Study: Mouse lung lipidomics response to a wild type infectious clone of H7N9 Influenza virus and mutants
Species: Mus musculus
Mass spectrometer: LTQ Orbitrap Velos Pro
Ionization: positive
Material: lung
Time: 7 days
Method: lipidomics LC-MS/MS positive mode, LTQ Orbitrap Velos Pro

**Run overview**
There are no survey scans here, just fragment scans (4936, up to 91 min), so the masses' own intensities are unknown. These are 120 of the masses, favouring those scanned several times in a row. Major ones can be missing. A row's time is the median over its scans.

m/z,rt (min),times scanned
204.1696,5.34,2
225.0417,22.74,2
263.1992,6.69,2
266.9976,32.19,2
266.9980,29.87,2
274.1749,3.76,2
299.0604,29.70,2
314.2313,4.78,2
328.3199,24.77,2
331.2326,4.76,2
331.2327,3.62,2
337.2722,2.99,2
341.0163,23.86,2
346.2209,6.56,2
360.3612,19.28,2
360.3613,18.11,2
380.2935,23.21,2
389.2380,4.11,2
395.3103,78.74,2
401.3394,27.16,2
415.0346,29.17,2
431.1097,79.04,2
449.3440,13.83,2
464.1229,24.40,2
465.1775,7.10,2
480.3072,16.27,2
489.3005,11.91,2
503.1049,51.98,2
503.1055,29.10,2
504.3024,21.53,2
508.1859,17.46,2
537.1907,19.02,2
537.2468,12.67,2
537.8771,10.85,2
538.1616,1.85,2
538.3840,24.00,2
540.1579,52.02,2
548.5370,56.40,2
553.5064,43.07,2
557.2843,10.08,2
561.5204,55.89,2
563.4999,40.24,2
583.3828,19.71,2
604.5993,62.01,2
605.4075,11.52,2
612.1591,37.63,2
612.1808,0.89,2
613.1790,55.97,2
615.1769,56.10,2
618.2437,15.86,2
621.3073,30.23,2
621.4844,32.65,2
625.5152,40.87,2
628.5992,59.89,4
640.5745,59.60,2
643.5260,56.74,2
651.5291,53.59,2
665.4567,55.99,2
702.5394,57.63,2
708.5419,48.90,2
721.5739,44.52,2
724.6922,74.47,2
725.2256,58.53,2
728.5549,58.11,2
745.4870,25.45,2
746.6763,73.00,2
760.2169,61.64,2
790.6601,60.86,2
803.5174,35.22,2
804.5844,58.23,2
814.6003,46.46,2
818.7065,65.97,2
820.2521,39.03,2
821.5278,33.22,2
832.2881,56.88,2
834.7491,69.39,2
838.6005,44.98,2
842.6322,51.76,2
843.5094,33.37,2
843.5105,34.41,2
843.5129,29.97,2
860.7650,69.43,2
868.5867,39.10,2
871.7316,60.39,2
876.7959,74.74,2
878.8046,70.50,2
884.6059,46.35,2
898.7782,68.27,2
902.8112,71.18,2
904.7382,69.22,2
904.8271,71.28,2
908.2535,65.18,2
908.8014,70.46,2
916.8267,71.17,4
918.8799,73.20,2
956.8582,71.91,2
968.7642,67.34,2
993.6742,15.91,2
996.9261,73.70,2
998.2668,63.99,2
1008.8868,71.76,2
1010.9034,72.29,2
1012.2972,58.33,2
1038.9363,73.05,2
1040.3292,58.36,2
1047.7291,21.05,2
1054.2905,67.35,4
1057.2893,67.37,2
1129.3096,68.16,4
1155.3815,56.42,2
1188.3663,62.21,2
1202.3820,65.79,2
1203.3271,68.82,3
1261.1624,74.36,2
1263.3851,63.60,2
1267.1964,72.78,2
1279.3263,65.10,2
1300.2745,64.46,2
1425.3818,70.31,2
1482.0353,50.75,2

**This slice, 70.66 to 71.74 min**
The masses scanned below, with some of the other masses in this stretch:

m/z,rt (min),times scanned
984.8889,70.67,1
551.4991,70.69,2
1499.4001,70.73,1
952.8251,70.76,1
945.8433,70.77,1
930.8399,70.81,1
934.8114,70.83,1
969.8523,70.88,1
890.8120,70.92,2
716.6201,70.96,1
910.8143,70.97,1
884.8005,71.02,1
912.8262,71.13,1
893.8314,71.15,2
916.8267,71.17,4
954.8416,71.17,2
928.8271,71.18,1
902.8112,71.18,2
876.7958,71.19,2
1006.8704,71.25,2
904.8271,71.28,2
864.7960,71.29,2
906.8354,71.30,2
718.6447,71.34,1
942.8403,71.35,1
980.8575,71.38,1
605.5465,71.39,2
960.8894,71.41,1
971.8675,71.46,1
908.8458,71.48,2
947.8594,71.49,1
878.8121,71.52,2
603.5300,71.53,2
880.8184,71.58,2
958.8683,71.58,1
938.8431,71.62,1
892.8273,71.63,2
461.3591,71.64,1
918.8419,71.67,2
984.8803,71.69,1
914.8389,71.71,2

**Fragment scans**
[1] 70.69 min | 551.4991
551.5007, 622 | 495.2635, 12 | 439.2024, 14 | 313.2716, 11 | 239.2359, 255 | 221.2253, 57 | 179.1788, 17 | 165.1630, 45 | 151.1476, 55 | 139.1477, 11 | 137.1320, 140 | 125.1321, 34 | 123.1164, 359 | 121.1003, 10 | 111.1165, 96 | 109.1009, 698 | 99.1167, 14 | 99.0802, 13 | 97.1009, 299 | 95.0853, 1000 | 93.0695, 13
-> Composition C35H67O4+; not identified further. Likely class: Glycerolipids.
Annotated peaks:
- m/z 551.5007 precursor
- m/z 239.2359 C16H31O+
- m/z 221.2253 C16H29+
- m/z 165.1630 C12H21+
- m/z 151.1476 C11H19+
- m/z 137.1320 C10H17+
- m/z 123.1164 C9H15+
- m/z 111.1165 C8H15+
- m/z 109.1009 C8H13+
- m/z 97.1009 C7H13+
- m/z 95.0853 C7H11+

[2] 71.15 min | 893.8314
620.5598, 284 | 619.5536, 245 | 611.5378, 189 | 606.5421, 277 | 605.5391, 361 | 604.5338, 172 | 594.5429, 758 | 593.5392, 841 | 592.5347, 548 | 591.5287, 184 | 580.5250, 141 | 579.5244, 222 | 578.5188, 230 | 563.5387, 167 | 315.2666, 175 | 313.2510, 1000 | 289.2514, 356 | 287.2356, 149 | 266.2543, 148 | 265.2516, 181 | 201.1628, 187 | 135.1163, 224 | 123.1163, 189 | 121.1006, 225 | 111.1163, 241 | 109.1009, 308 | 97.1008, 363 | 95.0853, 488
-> Low-mass fragments fit 135.1163 C10H15+, 123.1163 C9H15+, 121.1006 C9H13+, 111.1163 C8H15+, 109.1009 C8H13+, 97.1008 C7H13+, 95.0853 C7H11+. Formula: undetermined. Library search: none.

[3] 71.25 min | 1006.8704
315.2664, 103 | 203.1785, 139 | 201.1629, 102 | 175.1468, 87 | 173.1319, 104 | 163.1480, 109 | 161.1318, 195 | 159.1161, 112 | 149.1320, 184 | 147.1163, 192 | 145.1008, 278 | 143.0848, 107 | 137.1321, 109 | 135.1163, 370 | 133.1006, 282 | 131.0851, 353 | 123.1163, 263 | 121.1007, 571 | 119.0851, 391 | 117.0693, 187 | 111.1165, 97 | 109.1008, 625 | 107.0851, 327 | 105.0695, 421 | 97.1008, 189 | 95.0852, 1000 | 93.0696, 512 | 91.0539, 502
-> Ion formula probably C65H116NO6+.
Annotated peaks:
- m/z 315.2664 C22H35O+
- m/z 203.1785 C15H23+
- m/z 201.1629 C15H21+
- m/z 175.1468 C13H19+
- m/z 173.1319 C13H17+
- m/z 163.1480 C12H19+
- m/z 161.1318 C12H17+
- m/z 159.1161 C12H15+
- m/z 149.1320 C11H17+
- m/z 147.1163 C11H15+
- m/z 145.1008 C11H13+
- m/z 143.0848 C11H11+
- m/z 137.1321 C10H17+
- m/z 135.1163 C10H15+
- m/z 133.1006 C10H13+
- m/z 131.0851 C10H11+
- m/z 123.1163 C9H15+
- m/z 121.1007 C9H13+
- m/z 119.0851 C9H11+
- m/z 117.0693 C9H9+
- m/z 111.1165 C8H15+
- m/z 109.1008 C8H13+
- m/z 107.0851 C8H11+
- m/z 105.0695 C8H9+
- m/z 97.1008 C7H13+
- m/z 95.0852 C7H11+
- m/z 93.0696 C7H9+
- m/z 91.0539 C7H7+

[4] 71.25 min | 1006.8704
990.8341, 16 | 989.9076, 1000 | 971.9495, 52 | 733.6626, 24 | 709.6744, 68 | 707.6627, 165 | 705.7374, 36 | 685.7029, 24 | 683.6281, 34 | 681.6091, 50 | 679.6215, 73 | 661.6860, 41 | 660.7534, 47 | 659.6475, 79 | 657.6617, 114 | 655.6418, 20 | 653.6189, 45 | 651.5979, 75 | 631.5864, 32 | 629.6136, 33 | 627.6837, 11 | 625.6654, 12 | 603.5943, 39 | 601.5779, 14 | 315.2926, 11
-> Composition C65H116NO6+; not identified further. A better scan would help confirm this. Some main peaks are unassigned, so the spectrum may be mixed.

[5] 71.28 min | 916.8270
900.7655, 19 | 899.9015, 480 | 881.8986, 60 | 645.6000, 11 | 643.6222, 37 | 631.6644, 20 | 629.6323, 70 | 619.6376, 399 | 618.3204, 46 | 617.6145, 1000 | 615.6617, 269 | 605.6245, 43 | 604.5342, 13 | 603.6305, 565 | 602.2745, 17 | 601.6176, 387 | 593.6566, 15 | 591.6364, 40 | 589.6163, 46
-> Ion formula probably C58H110NO6+.

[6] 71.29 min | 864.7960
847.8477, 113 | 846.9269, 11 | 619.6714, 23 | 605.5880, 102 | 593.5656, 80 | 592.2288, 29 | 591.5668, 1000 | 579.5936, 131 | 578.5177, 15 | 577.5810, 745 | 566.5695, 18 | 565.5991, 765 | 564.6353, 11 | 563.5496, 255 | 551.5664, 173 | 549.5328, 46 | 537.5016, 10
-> Composition C54H106NO6+; not identified further. A better scan would help confirm this.

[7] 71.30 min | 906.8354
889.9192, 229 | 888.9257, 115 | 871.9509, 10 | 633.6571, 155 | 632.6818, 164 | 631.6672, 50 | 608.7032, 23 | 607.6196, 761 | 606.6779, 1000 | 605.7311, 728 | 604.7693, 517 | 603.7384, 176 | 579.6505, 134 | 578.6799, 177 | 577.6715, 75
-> Composition C57H110NO6+; not identified further. The selected precursor is its M+2 isotope peak.

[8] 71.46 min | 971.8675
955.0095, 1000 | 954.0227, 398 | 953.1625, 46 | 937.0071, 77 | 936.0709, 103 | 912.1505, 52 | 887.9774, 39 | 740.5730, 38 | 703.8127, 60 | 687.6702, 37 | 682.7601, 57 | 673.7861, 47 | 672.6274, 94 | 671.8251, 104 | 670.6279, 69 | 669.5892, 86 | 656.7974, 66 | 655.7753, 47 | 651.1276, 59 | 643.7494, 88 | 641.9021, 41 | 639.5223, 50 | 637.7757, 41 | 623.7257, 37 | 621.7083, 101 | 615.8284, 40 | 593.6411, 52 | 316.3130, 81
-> Ion formula probably C61H115N2O6+. Another ion of the same compound would help confirm this. Some main peaks are unassigned, so the spectrum may be mixed.

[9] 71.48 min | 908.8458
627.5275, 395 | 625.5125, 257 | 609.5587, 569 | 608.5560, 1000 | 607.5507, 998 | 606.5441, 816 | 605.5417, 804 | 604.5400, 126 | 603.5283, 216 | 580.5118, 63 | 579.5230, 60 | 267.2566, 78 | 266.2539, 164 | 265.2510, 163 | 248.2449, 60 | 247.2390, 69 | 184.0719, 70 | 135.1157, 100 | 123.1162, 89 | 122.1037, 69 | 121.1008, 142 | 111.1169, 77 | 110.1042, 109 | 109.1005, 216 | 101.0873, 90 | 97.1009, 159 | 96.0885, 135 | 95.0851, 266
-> Low-mass fragments fit 135.1157 C10H15+, 123.1162 C9H15+, 121.1008 C9H13+, 111.1169 C8H15+, 109.1005 C8H13+, 97.1009 C7H13+, 95.0851 C7H11+. Formula: undetermined. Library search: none.

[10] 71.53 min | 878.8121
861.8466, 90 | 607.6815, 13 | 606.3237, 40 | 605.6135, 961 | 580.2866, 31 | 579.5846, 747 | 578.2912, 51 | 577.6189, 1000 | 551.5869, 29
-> Composition C55H108NO6+; not identified further. A better scan would help confirm this.

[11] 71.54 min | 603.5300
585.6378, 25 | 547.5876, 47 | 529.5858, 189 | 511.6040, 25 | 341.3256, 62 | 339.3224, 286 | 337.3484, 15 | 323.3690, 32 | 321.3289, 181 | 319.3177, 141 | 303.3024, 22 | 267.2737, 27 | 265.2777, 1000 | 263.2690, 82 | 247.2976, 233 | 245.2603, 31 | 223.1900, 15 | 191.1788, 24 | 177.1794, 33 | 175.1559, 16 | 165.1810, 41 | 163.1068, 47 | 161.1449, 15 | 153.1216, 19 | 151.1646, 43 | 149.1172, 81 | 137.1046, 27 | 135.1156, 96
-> Composition C39H71O4+; not identified further. A better scan would help confirm this. Some main peaks are unassigned, so the spectrum may be mixed.

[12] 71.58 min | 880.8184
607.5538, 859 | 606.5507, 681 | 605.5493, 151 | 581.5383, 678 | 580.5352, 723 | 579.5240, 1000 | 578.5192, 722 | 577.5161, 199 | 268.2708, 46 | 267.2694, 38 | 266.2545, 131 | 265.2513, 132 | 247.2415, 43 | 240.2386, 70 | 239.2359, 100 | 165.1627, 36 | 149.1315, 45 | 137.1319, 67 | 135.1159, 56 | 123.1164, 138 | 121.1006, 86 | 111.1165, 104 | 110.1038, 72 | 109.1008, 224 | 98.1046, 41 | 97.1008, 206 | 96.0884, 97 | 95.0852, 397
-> Ion formula probably C55H108NO6+. The selected precursor is its M+2 isotope peak.

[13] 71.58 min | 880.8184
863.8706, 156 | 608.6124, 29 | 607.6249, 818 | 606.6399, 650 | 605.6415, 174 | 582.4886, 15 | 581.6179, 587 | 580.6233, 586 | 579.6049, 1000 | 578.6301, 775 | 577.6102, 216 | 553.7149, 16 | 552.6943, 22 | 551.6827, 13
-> Composition C55H108NO6+; not identified further. The selected precursor is its M+2 isotope peak.

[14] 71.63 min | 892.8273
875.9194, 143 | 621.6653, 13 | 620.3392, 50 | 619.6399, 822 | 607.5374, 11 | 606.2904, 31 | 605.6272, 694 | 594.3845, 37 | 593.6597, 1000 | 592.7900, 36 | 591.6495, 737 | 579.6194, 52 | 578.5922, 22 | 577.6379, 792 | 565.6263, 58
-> Ion formula probably C56H110NO6+.

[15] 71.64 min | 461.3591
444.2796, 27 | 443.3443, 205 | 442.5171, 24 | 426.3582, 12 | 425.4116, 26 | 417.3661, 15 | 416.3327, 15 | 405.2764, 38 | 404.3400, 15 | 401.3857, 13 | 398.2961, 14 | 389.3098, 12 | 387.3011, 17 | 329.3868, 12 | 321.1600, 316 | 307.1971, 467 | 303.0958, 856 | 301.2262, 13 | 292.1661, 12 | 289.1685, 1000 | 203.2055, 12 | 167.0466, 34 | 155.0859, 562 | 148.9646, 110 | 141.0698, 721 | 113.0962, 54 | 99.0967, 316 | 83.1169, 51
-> Low-mass fragments fit 141.0698 C11H9+, 113.0962 C7H13O+. Formula: undetermined. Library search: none.

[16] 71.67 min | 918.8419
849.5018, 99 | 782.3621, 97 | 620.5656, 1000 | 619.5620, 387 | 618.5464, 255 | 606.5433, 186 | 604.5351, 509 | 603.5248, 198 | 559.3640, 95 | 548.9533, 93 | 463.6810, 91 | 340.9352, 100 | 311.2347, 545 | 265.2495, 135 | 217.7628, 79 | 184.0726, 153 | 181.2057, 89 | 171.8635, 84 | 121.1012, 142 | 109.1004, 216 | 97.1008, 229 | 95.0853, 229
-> Composition C58H112NO6+; not identified further.

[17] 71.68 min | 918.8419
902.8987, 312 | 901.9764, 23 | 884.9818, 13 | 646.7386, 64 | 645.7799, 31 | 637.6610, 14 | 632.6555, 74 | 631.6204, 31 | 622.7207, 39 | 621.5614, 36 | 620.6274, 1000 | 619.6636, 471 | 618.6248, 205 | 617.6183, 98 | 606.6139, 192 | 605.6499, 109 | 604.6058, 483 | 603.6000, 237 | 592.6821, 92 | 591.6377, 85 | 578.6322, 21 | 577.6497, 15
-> Ion formula probably C58H112NO6+.

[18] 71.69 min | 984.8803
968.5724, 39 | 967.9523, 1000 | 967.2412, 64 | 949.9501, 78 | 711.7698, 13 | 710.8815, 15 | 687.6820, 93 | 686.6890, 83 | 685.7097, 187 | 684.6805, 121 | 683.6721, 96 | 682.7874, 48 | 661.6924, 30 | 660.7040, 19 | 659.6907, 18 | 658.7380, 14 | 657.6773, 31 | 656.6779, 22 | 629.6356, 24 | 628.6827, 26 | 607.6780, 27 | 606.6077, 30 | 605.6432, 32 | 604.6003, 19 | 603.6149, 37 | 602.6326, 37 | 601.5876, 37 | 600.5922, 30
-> Ion formula probably C63H116NO6+. The selected precursor is its M+2 isotope peak.

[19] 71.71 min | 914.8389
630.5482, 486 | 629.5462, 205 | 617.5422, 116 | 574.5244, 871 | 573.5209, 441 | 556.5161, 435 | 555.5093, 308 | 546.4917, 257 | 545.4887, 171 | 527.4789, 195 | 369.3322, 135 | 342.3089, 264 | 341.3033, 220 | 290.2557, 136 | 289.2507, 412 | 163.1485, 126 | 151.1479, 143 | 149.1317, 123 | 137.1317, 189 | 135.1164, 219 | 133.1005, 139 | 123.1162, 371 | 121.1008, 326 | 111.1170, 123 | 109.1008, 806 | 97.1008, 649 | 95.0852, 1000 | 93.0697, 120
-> Low-mass fragments fit 151.1479 C11H19+, 149.1317 C11H17+, 137.1317 C10H17+, 135.1164 C10H15+, 133.1005 C10H13+, 123.1162 C9H15+, 121.1008 C9H13+, 111.1170 C8H15+, 109.1008 C8H13+, 97.1008 C7H13+, 95.0852 C7H11+, 93.0697 C7H9+. Formula: undetermined. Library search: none.

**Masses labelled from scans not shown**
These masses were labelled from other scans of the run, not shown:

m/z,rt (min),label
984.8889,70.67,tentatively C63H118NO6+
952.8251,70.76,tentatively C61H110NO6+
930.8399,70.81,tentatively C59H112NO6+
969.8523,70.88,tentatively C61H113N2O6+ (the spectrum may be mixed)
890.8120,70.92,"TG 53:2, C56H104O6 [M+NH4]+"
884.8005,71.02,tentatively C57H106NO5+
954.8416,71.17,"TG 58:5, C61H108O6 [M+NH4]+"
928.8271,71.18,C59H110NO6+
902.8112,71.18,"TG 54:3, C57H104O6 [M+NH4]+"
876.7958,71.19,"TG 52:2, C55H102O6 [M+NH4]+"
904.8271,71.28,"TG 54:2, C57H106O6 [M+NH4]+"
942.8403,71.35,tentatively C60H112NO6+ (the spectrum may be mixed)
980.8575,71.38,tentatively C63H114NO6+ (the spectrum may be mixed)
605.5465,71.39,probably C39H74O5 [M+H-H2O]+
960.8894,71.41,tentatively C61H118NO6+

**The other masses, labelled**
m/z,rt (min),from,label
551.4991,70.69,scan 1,C35H67O4+
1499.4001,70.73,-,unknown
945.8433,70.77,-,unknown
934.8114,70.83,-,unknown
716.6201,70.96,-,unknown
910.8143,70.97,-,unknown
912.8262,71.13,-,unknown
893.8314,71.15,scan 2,unknown
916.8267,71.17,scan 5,tentatively C58H110NO6+
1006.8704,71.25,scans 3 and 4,tentatively C65H116NO6+
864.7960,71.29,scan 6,probably C54H106NO6+
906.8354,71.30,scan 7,perhaps an isotope peak of C57H110NO6+
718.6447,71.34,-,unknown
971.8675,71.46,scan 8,tentatively C61H115N2O6+ (the spectrum may be mixed)
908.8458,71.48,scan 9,unknown
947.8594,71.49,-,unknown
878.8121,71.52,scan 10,probably C55H108NO6+
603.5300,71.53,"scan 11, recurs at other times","probably C39H71O4+ (the spectrum may be mixed) (perhaps background, or a peak's tail)"
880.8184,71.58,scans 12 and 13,perhaps an isotope peak of C55H108NO6+
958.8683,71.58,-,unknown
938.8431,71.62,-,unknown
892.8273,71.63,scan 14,tentatively C56H110NO6+
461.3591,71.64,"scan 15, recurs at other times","unknown (perhaps background, or a peak's tail)"
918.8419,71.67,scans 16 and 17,probably C58H112NO6+
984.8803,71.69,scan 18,perhaps an isotope peak of C63H116NO6+
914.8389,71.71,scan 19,unknown